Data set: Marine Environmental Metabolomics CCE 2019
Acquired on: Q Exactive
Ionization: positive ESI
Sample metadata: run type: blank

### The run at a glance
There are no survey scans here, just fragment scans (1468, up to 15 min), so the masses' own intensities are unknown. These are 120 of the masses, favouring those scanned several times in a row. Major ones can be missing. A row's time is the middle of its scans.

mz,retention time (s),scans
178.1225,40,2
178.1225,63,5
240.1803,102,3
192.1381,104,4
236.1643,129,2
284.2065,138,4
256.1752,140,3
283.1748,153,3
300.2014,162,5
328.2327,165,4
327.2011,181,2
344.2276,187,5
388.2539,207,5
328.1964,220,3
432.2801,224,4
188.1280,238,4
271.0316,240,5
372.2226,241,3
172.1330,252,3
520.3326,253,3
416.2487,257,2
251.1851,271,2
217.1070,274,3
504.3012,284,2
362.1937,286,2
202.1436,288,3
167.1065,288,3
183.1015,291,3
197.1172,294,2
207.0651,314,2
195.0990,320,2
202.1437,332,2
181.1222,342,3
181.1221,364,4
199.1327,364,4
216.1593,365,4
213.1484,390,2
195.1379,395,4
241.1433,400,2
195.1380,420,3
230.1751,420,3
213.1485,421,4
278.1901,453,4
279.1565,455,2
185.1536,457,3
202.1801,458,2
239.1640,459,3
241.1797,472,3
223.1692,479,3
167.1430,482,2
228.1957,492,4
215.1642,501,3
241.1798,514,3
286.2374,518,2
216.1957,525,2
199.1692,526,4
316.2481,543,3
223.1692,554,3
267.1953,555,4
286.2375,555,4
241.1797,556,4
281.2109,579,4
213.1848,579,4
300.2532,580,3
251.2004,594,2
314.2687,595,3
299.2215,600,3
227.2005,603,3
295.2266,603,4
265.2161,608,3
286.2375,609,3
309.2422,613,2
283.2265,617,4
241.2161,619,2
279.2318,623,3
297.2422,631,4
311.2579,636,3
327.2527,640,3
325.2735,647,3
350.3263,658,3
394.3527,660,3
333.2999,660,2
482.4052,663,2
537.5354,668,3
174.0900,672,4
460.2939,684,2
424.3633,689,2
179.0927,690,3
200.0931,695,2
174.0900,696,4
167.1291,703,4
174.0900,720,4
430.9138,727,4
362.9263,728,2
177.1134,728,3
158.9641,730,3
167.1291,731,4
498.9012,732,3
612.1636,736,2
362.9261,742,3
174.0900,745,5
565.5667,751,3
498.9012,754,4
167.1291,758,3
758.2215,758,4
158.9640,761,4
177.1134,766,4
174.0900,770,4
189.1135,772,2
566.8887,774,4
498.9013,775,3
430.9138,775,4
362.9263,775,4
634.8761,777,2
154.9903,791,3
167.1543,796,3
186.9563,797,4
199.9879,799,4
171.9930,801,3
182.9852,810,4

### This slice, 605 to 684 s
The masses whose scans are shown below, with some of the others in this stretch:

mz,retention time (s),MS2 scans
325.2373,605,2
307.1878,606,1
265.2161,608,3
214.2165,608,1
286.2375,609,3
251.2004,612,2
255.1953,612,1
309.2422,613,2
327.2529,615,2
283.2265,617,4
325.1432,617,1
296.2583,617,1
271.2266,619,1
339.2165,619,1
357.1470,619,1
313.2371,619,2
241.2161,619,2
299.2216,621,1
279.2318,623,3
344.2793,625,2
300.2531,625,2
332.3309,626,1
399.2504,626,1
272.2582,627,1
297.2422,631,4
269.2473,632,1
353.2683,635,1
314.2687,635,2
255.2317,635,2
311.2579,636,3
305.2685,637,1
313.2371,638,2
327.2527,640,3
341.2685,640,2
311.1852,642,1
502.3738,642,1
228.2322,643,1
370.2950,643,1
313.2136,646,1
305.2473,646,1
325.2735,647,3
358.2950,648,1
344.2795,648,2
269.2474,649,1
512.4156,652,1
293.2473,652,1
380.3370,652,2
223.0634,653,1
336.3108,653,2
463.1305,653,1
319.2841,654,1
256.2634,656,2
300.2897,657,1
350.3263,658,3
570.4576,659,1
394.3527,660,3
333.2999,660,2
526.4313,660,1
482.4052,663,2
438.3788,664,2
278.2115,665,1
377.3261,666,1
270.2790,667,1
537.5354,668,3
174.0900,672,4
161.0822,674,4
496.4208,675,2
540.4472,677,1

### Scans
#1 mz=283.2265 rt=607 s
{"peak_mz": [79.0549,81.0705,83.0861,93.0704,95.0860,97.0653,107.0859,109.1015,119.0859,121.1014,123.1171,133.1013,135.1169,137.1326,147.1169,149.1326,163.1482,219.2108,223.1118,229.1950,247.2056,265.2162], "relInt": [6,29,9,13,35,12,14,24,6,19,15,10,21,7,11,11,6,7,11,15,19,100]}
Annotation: Level 3: related to FA 18:2;O, with -CH2 (-14.0157 Da). Likely C17H30O3, observed as [M+H]+. Most simply one CH2 fewer (demethylated form or lower homolog), position undetermined. Treat the relationship as a lead only.
Peak assignments:
79.0549 C6H7+
81.0705 C6H9+
83.0861 C6H11+
93.0704 C7H9+ (C10H22O3 lost)
95.0860 C7H11+ (C10H20O3 lost)
97.0653 C6H9O+ (C11H22O2 lost)
107.0859 C8H11+ (C9H20O3 lost)
109.1015 C8H13+ (C9H18O3 lost)
119.0859 C9H11+
121.1014 C9H13+ (C8H18O3 lost)
123.1171 C9H15+ (C8H16O3 lost)
133.1013 C10H13+
135.1169 C10H15+ (C7H16O3 lost)
137.1326 C10H17+ (C7H14O3 lost)
147.1169 C11H15+
149.1326 C11H17+ (C6H14O3 lost)
163.1482 C12H19+ (C5H12O3 lost)
219.2108 C16H27+ (CH2O2 + H2O lost)
229.1950 C17H25+ (3 H2O lost)
247.2056 C17H27O+ (2 H2O lost)
265.2162 C17H29O2+ (H2O lost)

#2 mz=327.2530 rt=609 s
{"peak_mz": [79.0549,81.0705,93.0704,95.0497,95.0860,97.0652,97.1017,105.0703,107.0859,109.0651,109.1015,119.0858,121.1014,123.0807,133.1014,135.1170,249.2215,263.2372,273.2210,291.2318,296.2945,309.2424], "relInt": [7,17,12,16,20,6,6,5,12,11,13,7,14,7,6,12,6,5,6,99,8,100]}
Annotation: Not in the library, but it fragments like FA 18:2;O offset by +30.0106 = +CH2O. So [M+H]+ of C19H34O4. The link is tentative.
Peak assignments:
79.0549 C6H7+
81.0705 C6H9+
93.0704 C7H9+
95.0860 C7H11+
97.1017 C7H13+
105.0703 C8H9+
107.0859 C8H11+
109.0651 C7H9O+
109.1015 C8H13+
119.0858 C9H11+
121.1014 C9H13+
123.0807 C8H11O+
133.1014 C10H13+
135.1170 C10H15+ (C9H20O4 lost)
263.2372 C18H31O+ (CH2O2 + H2O lost)
291.2318 C19H31O2+ (2 H2O lost)
309.2424 C19H33O3+ (H2O lost)

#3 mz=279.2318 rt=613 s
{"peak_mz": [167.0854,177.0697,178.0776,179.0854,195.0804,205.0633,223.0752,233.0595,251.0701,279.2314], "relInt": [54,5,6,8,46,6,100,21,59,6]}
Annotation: Ion formula C18H31O2+; adduct and structure open. This scan alone may not settle the call. Some main peaks are unassigned, so the spectrum may be mixed.

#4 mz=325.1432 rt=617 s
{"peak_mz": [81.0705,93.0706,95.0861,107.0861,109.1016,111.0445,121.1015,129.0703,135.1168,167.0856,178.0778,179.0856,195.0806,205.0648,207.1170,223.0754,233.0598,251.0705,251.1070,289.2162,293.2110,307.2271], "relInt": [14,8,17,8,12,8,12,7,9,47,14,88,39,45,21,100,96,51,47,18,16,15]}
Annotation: C20H21O4+; most likely C20H20O4 as [M+H]+. No structure assigned.
Peak assignments:
81.0705 C6H9+
93.0706 C7H9+
95.0861 C7H11+
107.0861 C8H11+
109.1016 C8H13+
111.0445 C6H7O2+
121.1015 C9H13+
129.0703 C10H9+ (C10H12O4 lost)
135.1168 C10H15+ (C10H6O4 lost)
167.0856 C13H11+ (C7H10O4 lost)
178.0778 C14H10+•
179.0856 C14H11+ (C6H10O4 lost)
195.0806 C14H11O+ (C6H10O3 lost)
205.0648 C15H9O+ (C5H12O3 lost)
207.1170 C16H15+ (C4H6O4 lost)
223.0754 C15H11O2+ (C5H10O2 lost)
251.0705 C16H11O3+ (C4H10O lost)
251.1070 C17H15O2+ (C3H6O2 lost)

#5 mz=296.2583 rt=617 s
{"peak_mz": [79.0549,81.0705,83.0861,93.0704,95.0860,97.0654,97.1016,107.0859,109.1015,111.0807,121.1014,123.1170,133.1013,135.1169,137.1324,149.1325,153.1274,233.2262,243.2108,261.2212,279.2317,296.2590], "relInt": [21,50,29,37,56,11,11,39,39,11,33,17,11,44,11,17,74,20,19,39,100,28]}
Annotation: Ion formula C18H34NO2+; adduct and structure open.
Peak assignments:
79.0549 C6H7+
81.0705 C6H9+
83.0861 C6H11+
93.0704 C7H9+
95.0860 C7H11+
97.0654 C6H9O+ (C12H25NO lost)
97.1016 C7H13+ (C11H21NO2 lost)
107.0859 C8H11+ (C10H23NO2 lost)
109.1015 C8H13+ (C10H21NO2 lost)
111.0807 C7H11O+ (C11H23NO lost)
121.1014 C9H13+ (C9H21NO2 lost)
123.1170 C9H15+ (C9H19NO2 lost)
133.1013 C10H13+
135.1169 C10H15+ (C8H19NO2 lost)
137.1324 C10H17+ (C8H17NO2 lost)
149.1325 C11H17+ (C7H17NO2 lost)
153.1274 C10H17O+ (C8H17NO lost)
233.2262 C17H29+ (CH5NO2 lost)
243.2108 C18H27+ (2 H2O + NH3 lost)
261.2212 C18H29O+ (H2O + NH3 lost)
296.2590 C18H34NO2+ precursor

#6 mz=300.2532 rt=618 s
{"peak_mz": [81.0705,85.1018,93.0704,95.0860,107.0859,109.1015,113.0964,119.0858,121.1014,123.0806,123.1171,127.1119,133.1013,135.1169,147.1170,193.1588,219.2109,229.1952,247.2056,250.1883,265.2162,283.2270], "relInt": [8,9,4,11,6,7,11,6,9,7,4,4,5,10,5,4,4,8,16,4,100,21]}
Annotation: C17H34NO3+; most likely C17H30O3 as [M+NH4]+. No structure assigned.
Peak assignments:
81.0705 C6H9+
85.1018 C6H13+
93.0704 C7H9+
95.0860 C7H11+
107.0859 C8H11+
109.1015 C8H13+ (C9H21NO3 lost)
113.0964 C7H13O+ (C10H21NO2 lost)
119.0858 C9H11+
121.1014 C9H13+
123.0806 C8H11O+
123.1171 C9H15+ (C8H19NO3 lost)
133.1013 C10H13+
135.1169 C10H15+
147.1170 C11H15+
219.2109 C16H27+
229.1952 C17H25+
247.2056 C17H27O+ (2 H2O + NH3 lost)
265.2162 C17H29O2+ (H2O + NH3 lost)
283.2270 C17H31O3+ (NH3 lost)

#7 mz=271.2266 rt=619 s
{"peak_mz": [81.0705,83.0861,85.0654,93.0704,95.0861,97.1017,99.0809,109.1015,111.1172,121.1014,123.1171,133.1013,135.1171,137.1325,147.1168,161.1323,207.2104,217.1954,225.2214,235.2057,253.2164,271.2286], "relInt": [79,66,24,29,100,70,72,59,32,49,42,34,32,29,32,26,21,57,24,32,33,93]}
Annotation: Level 3: related to FA 18:2;O, with -C2H2 (-26.0157 Da). That gives C16H30O3 ([M+H]+). The scaffold is a hypothesis.
Peak assignments:
81.0705 C6H9+ (C10H22O3 lost)
83.0861 C6H11+ (C10H20O3 lost)
85.0654 C5H9O+ (C11H22O2 lost)
93.0704 C7H9+
95.0861 C7H11+ (C9H20O3 lost)
97.1017 C7H13+ (C9H18O3 lost)
99.0809 C6H11O+ (C10H20O2 lost)
109.1015 C8H13+ (C8H18O3 lost)
111.1172 C8H15+ (C8H16O3 lost)
121.1014 C9H13+
123.1171 C9H15+ (C7H16O3 lost)
133.1013 C10H13+
135.1171 C10H15+
137.1325 C10H17+ (C6H14O3 lost)
147.1168 C11H15+
207.2104 C15H27+ (CH2O2 + H2O lost)
217.1954 C16H25+ (3 H2O lost)
225.2214 C15H29O+ (CH2O2 lost)
235.2057 C16H27O+ (2 H2O lost)
253.2164 C16H29O2+ (H2O lost)
271.2286 C16H31O3+ precursor

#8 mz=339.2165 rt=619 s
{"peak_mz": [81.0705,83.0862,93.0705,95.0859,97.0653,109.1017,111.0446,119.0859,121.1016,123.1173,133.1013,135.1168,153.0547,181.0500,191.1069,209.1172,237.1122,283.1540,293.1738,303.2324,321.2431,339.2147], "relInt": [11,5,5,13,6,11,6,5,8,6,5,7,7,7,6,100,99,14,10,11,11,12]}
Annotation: C19H31O5+; most likely C19H30O5 as [M+H]+. No structure assigned.
Peak assignments:
81.0705 C6H9+
83.0862 C6H11+
93.0705 C7H9+
95.0859 C7H11+
97.0653 C6H9O+
109.1017 C8H13+
111.0446 C6H7O2+
119.0859 C9H11+
121.1016 C9H13+
123.1173 C9H15+
133.1013 C10H13+
135.1168 C10H15+
153.0547 C8H9O3+ (C11H22O2 lost)
181.0500 C9H9O4+ (C10H22O lost)
191.1069 C12H15O2+ (C7H16O3 lost)
209.1172 C12H17O3+ (C7H14O2 lost)
237.1122 C13H17O4+ (C6H14O lost)
283.1540 C15H23O5+ (C4H8 lost)
339.2147 C19H31O5+ precursor

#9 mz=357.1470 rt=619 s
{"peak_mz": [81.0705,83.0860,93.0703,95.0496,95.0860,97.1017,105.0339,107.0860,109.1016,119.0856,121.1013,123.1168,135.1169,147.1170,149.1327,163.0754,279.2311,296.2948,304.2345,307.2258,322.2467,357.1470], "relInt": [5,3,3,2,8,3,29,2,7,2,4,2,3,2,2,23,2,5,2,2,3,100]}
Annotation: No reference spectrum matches. No formula scored well. Low-mass fragments fit 149.1327 C11H17+, 147.1170 C11H15+, 135.1169 C10H15+, 123.1168 C9H15+, 121.1013 C9H13+, 119.0856 C9H11+, 109.1016 C8H13+, 107.0860 C8H11+, 97.1017 C7H13+, 95.0860 C7H11+, 95.0496 C6H7O+, 93.0703 C7H9+, 83.0860 C6H11+, 81.0705 C6H9+.

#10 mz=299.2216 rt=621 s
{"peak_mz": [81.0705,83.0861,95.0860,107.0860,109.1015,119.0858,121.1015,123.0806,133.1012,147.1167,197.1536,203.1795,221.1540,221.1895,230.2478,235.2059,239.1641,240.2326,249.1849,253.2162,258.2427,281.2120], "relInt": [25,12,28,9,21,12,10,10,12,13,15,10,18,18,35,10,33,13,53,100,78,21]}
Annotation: C17H31O4+; most likely C17H30O4 as [M+H]+. No structure assigned.
Peak assignments:
81.0705 C6H9+
83.0861 C6H11+
95.0860 C7H11+
107.0860 C8H11+ (C9H20O4 lost)
109.1015 C8H13+ (C9H18O4 lost)
119.0858 C9H11+
121.1015 C9H13+ (C8H18O4 lost)
123.0806 C8H11O+ (C9H20O3 lost)
133.1012 C10H13+
147.1167 C11H15+
197.1536 C12H21O2+ (C5H10O2 lost)
203.1795 C15H23+
221.1540 C14H21O2+
235.2059 C16H27O+ (CH2O2 + H2O lost)
239.1641 C14H23O3+ (C3H8O lost)
249.1849 C16H25O2+
253.2162 C16H29O2+ (CH2O2 lost)
281.2120 C17H29O3+ (H2O lost)

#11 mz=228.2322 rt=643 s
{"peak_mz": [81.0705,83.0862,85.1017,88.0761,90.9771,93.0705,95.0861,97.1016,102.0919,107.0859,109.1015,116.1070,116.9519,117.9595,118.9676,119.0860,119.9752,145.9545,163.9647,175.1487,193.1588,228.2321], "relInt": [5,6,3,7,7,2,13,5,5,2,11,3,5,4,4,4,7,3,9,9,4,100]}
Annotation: C14H30NO+; most likely C14H29NO as [M+H]+. No structure assigned.
Chance of each structure for C14H29NO [M+H]+:
Tetradecanamide, CCCCCCCCCCCCCC(N)=O, p=17%
NN-Dimethyllauramide, CCCCCCCCCCCC(=O)N(C)C, p=4%
something else, p=79%
Peak assignments:
81.0705 C6H9+
83.0862 C6H11+ (C8H19NO lost)
85.1017 C6H13+ (C8H17NO lost)
88.0761 C4H10NO+ (C10H20 lost)
93.0705 C7H9+
95.0861 C7H11+
97.1016 C7H13+ (C7H17NO lost)
102.0919 C5H12NO+ (C9H18 lost)
107.0859 C8H11+
109.1015 C8H13+
116.1070 C6H14NO+ (C8H16 lost)
228.2321 C14H30NO+ precursor

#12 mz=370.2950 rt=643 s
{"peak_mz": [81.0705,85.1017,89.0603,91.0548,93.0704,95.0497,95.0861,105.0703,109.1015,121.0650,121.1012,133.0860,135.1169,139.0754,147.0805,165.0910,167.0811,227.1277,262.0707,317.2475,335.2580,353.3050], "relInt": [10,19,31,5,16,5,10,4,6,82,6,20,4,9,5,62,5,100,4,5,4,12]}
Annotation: C21H40NO4+; most likely C21H36O4 as [M+NH4]+. No structure assigned. Likely class: Phenol ethers.
Chance of each structure for C21H36O4 [M+NH4]+:
CCCCCCC(C)(C)c1ccc(OCCOCCOCCO)cc1, p=29%
something else, p=71%
Peak assignments:
81.0705 C6H9+
85.1017 C6H13+
91.0548 C7H7+
93.0704 C7H9+
95.0497 C6H7O+
95.0861 C7H11+
109.1015 C8H13+
121.0650 C8H9O+
121.1012 C9H13+
135.1169 C10H15+
139.0754 C8H11O2+
147.0805 C10H11O+
165.0910 C10H13O2+
227.1277 C12H19O4+ (C9H21N lost)

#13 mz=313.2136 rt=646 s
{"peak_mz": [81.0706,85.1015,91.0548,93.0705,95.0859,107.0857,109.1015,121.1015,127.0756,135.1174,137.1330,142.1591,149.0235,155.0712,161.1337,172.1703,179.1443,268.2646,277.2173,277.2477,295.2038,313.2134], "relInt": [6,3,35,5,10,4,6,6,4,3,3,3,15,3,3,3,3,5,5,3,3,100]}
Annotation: C19H30NaO2+; most likely C19H30O2 as [M+Na]+. No structure assigned. Another ion of the same compound would help confirm this.
Peak assignments:
81.0706 C6H9+
85.1015 C6H13+
91.0548 C7H7+
93.0705 C7H9+
95.0859 C7H11+
107.0857 C8H11+
109.1015 C8H13+
121.1015 C9H13+ (C10H17NaO2 lost)
127.0756 C7H11O2+ (C12H19Na lost)
135.1174 C10H15+ (C9H15NaO2 lost)
137.1330 C10H17+ (C9H13NaO2 lost)
161.1337 C12H17+ (C7H13NaO2 lost)
179.1443 C12H19O+ (C7H11NaO lost)
277.2173 C18H29O2+ (CHNa lost)
295.2038 C19H28NaO+ (H2O lost)
313.2134 C19H30NaO2+ precursor

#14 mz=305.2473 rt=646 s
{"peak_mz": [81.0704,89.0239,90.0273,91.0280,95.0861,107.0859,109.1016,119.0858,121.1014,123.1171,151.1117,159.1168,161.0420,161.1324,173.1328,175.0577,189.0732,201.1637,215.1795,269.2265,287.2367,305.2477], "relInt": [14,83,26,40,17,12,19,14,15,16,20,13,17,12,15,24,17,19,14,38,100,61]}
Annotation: Ion formula C20H33O2+; adduct and structure open.

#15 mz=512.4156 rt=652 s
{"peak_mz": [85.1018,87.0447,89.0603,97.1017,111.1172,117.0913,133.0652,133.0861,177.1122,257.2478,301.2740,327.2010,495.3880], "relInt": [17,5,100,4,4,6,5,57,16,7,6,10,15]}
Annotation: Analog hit: Polidocanol | CCCCCCCCCCCCOCCOCCOCCOCCOCCOCCOCCOCCOCCO | [M+NH4]+ | delta -88.0524 | -C4H8O2. That gives C26H54O8 ([M+NH4]+). The link is tentative.
Peak assignments:
85.1018 C6H13+
87.0447 C4H7O2+
89.0603 C4H9O2+
97.1017 C7H13+
111.1172 C8H15+
117.0913 C6H13O2+
133.0652 C9H9O+
133.0861 C6H13O3+
177.1122 C8H17O4+
257.2478 C16H33O2+

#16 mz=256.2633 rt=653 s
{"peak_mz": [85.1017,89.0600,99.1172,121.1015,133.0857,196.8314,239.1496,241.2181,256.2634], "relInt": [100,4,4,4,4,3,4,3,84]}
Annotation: Ion formula C16H34NO+; adduct and structure open.
Peak assignments:
85.1017 C6H13+ (C10H21NO lost)
256.2634 C16H34NO+ precursor

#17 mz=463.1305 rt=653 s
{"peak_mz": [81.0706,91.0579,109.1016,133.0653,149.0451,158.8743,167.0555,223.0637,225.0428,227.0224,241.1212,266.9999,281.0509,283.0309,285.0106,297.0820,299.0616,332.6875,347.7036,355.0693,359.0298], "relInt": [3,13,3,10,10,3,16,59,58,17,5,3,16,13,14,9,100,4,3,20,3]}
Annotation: [M+H-2H2O]+ of C23H25F3N2O5S; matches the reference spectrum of CC1CN(c2ccc(OC(F)(F)F)cc2)CC(C)N1S(=O)(=O)c1cccc2c1CC(C(=O)O)C2.
Peak assignments:
91.0579 C4H11S+
281.0509 C16H11NO2S+•
283.0309 C15H9NO3S+•
299.0616 C16H13NO3S+•
355.0693 C19H10F3N2O2+
359.0298 C17H9F2N2O3S+ (C6H13F lost)

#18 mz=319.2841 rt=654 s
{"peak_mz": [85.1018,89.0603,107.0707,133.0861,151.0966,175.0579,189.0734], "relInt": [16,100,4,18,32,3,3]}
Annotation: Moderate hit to Triethylene Glycol Monododecyl Ether, CCCCCCCCCCCCOCCOCCOCCO; C18H38O4 as [M+H]+. The formula is firmer than the structure. Chain isomers are possible.
Peak assignments:
85.1018 C6H13+
107.0707 C4H11O3+
151.0966 C6H15O4+ (C12H24 lost)

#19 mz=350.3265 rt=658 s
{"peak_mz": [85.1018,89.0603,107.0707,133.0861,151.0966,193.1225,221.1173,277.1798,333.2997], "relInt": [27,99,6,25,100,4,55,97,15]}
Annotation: C19H44NO4+; most likely C19H40O4 as [M+NH4]+. No structure assigned. Likely class: Organooxygen compounds.
Chance of each structure for C19H40O4 [M+NH4]+:
2-[2-(2-tridecoxyethoxy)ethoxy]ethanol, CCCCCCCCCCCCCOCCOCCOCCO, p=60%
something else, p=40%
Peak assignments:
85.1018 C6H13+
107.0707 C4H11O3+
151.0966 C6H15O4+ (C13H29N lost)

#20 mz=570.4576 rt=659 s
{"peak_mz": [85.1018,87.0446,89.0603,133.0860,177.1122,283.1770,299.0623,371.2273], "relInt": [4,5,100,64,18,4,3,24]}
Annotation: C29H64NO9+; most likely C29H60O9 as [M+NH4]+. No structure assigned. Likely class: Organooxygen compounds.
Chance of each structure for C29H60O9 [M+NH4]+:
CCCCCCCCCCCC(C)OCCOCCOCCOCCOCCOCCOCCOCCO, p=26%
CCCCCCCCCCCCCOCCOCCOCCOCCOCCOCCOCCOCCO, p=14%
CCCCCCCCCCC(CC)OCCOCCOCCOCCOCCOCCOCCOCCO (in silico), p=4%
CCCCCCC(CCCCCC)OCCOCCOCCOCCOCCOCCOCCOCCO (in silico), p=3%
something else, p=53%
Peak assignments:
87.0446 C4H7O2+
89.0603 C4H9O2+
133.0860 C6H13O3+
177.1122 C8H17O4+

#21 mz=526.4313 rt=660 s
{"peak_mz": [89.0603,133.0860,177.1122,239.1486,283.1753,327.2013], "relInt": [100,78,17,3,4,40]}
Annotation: C27H60NO8+; most likely C27H56O8 as [M+NH4]+. No structure assigned. Likely class: Organooxygen compounds.
Chance of each structure for C27H56O8 [M+NH4]+:
CCCCCCCCCCCCCOCCOCCOCCOCCOCCOCCOCCO, p=19%
CCCCCCCCCCCC(C)OCCOCCOCCOCCOCCOCCOCCO (in silico), p=10%
something else, p=71%

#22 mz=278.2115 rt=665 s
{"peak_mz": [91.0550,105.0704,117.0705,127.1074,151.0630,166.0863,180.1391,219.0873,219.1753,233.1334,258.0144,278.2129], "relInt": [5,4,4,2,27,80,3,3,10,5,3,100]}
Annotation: Ion formula C17H28NO2+; adduct and structure open. Likely class: Benzene and substituted derivatives.
Peak assignments:
91.0550 C7H7+ (C10H21NO2 lost)
105.0704 C8H9+ (C9H19NO2 lost)
117.0705 C9H9+ (C8H19NO2 lost)
151.0630 C8H9NO2+•
166.0863 C9H12NO2+ (C8H16 lost)
219.1753 C15H23O+ (C2H5NO lost)
278.2129 C17H28NO2+ precursor

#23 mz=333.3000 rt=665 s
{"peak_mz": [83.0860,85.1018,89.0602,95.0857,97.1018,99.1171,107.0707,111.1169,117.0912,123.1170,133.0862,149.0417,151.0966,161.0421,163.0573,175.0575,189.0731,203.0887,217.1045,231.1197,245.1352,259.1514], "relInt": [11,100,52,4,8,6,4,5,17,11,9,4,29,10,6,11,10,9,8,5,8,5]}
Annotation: Appears at about the same time as scan 19, and the two masses fit one molecule, C19H40O4, as [M+NH4]+ there and [M+H]+ here. That would make the ion C19H41O4+.
Chance of each structure for C19H40O4 [M+H]+:
1-[1-(1-decoxypropan-2-yloxy)propan-2-yloxy]propan-2-ol, CCCCCCCCCCOCC(C)OCC(C)OCC(C)O, p=26%
2-[2-(2-tridecoxyethoxy)ethoxy]ethanol, CCCCCCCCCCCCCOCCOCCOCCO, p=11%
CC(CO)OCC(C)OCC(C)OC(C)(C)C(C)CC(C)(C)C, p=3%
something else, p=60%
Peak assignments:
83.0860 C6H11+
85.1018 C6H13+
95.0857 C7H11+
97.1018 C7H13+
99.1171 C7H15+
107.0707 C4H11O3+
111.1169 C8H15+
117.0912 C6H13O2+
123.1170 C9H15+
151.0966 C6H15O4+ (C13H26 lost)

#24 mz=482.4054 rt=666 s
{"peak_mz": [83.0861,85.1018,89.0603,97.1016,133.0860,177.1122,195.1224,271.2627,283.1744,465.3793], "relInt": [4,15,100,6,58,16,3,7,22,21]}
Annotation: C25H56NO7+; most likely C25H52O7 as [M+NH4]+. No structure assigned. Likely class: Organooxygen compounds.
Peak assignments:
83.0861 C6H11+
85.1018 C6H13+
97.1016 C7H13+
465.3793 C25H53O7+ (NH3 lost)

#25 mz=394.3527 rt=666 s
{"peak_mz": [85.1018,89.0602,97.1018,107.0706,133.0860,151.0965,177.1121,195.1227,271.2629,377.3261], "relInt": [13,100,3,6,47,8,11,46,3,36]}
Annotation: C21H48NO5+; most likely C21H44O5 as [M+NH4]+. No structure assigned. Likely class: Organooxygen compounds.
Chance of each structure for C21H44O5 [M+NH4]+:
2-[2-[2-(2-tridecoxyethoxy)ethoxy]ethoxy]ethanol, CCCCCCCCCCCCCOCCOCCOCCOCCO, p=13%
2-[2-[2-(2-tridecan-7-yloxyethoxy)ethoxy]ethoxy]ethanol, CCCCCCC(CCCCCC)OCCOCCOCCOCCO, p=6%
CCCCCCCCCCCC(C)OCCOCCOCCOCCO (in silico), p=4%
something else, p=77%
Peak assignments:
85.1018 C6H13+
107.0706 C4H11O3+
151.0965 C6H15O4+
195.1227 C8H19O5+ (C13H29N lost)

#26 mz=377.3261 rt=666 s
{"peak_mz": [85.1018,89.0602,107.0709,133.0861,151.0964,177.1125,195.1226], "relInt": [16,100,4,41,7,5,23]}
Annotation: Ion formula C21H45O5+; adduct and structure open. Likely class: Organooxygen compounds.
Peak assignments:
85.1018 C6H13+
151.0964 C6H15O4+
195.1226 C8H19O5+ (C13H26 lost)

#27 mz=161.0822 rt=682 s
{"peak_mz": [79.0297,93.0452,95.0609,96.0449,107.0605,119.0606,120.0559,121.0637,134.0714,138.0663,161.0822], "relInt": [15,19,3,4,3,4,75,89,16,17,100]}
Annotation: Ion formula C8H9N4+; adduct and structure open.
Peak assignments:
79.0297 C4H3N2+ (C4H6N2 lost)
93.0452 C5H5N2+ (C3H4N2 lost)
119.0606 C7H7N2+ (CH2N2 lost)
120.0559 C6H6N3+ (C2H3N lost)
121.0637 C6H7N3+•
134.0714 C7H8N3+ (HCN lost)
161.0822 C8H9N4+ precursor

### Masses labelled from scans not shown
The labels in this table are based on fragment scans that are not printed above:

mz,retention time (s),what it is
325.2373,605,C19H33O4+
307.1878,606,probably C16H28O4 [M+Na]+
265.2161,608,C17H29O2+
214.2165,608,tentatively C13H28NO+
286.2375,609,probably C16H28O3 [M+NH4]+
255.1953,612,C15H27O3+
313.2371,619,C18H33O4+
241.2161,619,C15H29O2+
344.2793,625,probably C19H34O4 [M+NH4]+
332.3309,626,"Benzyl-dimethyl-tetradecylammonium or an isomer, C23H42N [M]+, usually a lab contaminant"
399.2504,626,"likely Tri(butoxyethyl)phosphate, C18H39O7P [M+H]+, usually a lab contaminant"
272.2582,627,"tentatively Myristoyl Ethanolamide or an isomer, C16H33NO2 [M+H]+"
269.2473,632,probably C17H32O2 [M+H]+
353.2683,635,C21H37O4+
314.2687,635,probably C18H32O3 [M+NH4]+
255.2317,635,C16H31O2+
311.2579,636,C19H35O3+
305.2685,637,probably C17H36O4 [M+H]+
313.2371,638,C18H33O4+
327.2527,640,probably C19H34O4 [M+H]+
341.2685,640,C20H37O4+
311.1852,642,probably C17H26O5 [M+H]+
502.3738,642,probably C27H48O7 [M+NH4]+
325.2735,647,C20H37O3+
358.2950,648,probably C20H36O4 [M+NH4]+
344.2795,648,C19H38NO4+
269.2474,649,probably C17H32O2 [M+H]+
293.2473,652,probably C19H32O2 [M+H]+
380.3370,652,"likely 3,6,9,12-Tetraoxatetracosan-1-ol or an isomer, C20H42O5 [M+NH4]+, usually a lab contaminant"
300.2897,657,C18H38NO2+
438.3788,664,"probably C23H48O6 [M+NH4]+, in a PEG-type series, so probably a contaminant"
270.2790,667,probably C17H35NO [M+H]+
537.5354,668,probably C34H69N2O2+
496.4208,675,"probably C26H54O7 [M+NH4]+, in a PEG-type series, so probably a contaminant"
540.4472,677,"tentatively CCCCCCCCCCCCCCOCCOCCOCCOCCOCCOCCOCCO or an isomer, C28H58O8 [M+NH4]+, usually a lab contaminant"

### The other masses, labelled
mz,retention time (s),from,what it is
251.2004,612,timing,probably [M+H-H2O]+ of the molecule that gives 286.2375 (C16H28O3)
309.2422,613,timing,probably [M+H-H2O]+ of the molecule that gives 327.2529 (C19H34O4)
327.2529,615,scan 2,probably C19H34O4 [M+H]+
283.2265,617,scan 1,probably C17H30O3 [M+H]+
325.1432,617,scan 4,probably C20H20O4 [M+H]+
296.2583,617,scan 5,C18H34NO2+
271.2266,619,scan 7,probably C16H30O3 [M+H]+
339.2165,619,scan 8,probably C19H30O5 [M+H]+
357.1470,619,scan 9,not assigned
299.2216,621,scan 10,probably C17H30O4 [M+H]+
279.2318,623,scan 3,probably C18H31O2+ (the spectrum may be mixed)
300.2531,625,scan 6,probably C17H30O3 [M+NH4]+
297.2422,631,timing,probably [M+H]+ of the molecule that gives 314.2687 (C18H32O3)
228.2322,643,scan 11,probably C14H29NO [M+H]+
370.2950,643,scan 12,probably C21H36O4 [M+NH4]+
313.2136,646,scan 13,probably C19H30O2 [M+Na]+
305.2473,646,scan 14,probably C20H33O2+
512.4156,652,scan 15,"probably C26H54O8 [M+NH4]+, in a PEG-type series, so probably a contaminant"
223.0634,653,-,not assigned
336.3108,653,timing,"probably [M+NH4]+ of the molecule that gives 319.2841 (tentatively Triethylene Glycol Monododecyl Ether or an isomer), usually a lab contaminant"
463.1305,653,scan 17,"putatively CC1CN(c2ccc(OC(F)(F)F)cc2)CC(C)N1S(=O)(=O)c1cccc2c1CC(C(=O)O)C2, C23H25F3N2O5S [M+H-2H2O]+"
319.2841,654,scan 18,"tentatively Triethylene Glycol Monododecyl Ether or an isomer, C18H38O4 [M+H]+, usually a lab contaminant"
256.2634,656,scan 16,C16H34NO+
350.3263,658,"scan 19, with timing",probably [M+NH4]+ of the molecule that gives 333.2999 (C19H40O4)
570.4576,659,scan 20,"probably C29H60O9 [M+NH4]+, in a PEG-type series, so probably a contaminant"
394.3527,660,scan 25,"probably C21H44O5 [M+NH4]+, in a PEG-type series, so probably a contaminant"
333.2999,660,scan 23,probably C19H40O4 [M+H]+
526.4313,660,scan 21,"probably C27H56O8 [M+NH4]+, in a PEG-type series, so probably a contaminant"
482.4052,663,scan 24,"probably C25H52O7 [M+NH4]+, in a PEG-type series, so probably a contaminant"
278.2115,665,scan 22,C17H28NO2+
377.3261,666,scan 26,C21H45O5+
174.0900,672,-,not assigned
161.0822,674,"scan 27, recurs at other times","C8H9N4+ (perhaps background, or a peak's tail)"

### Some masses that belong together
- At 609 s, 2 masses probably come from one molecule, C16H28O3: 286.2375 [M+NH4]+ and 251.2004 [M+H-H2O]+.
- At 615 s, 2 masses probably come from one molecule, C19H34O4: 327.2529 [M+H]+ and 309.2422 [M+H-H2O]+.
- At 635 s, 2 masses probably come from one molecule, C18H32O3: 314.2687 [M+NH4]+ and 297.2422 [M+H]+.
- At 654 s, 2 masses probably come from one molecule, tentatively Triethylene Glycol Monododecyl Ether or an isomer (C18H38O4), usually a lab contaminant: 319.2841 [M+H]+ and 336.3108 [M+NH4]+.
- At 660 s, 2 masses probably come from one molecule, C19H40O4: 333.2999 [M+H]+ and 350.3263 [M+NH4]+.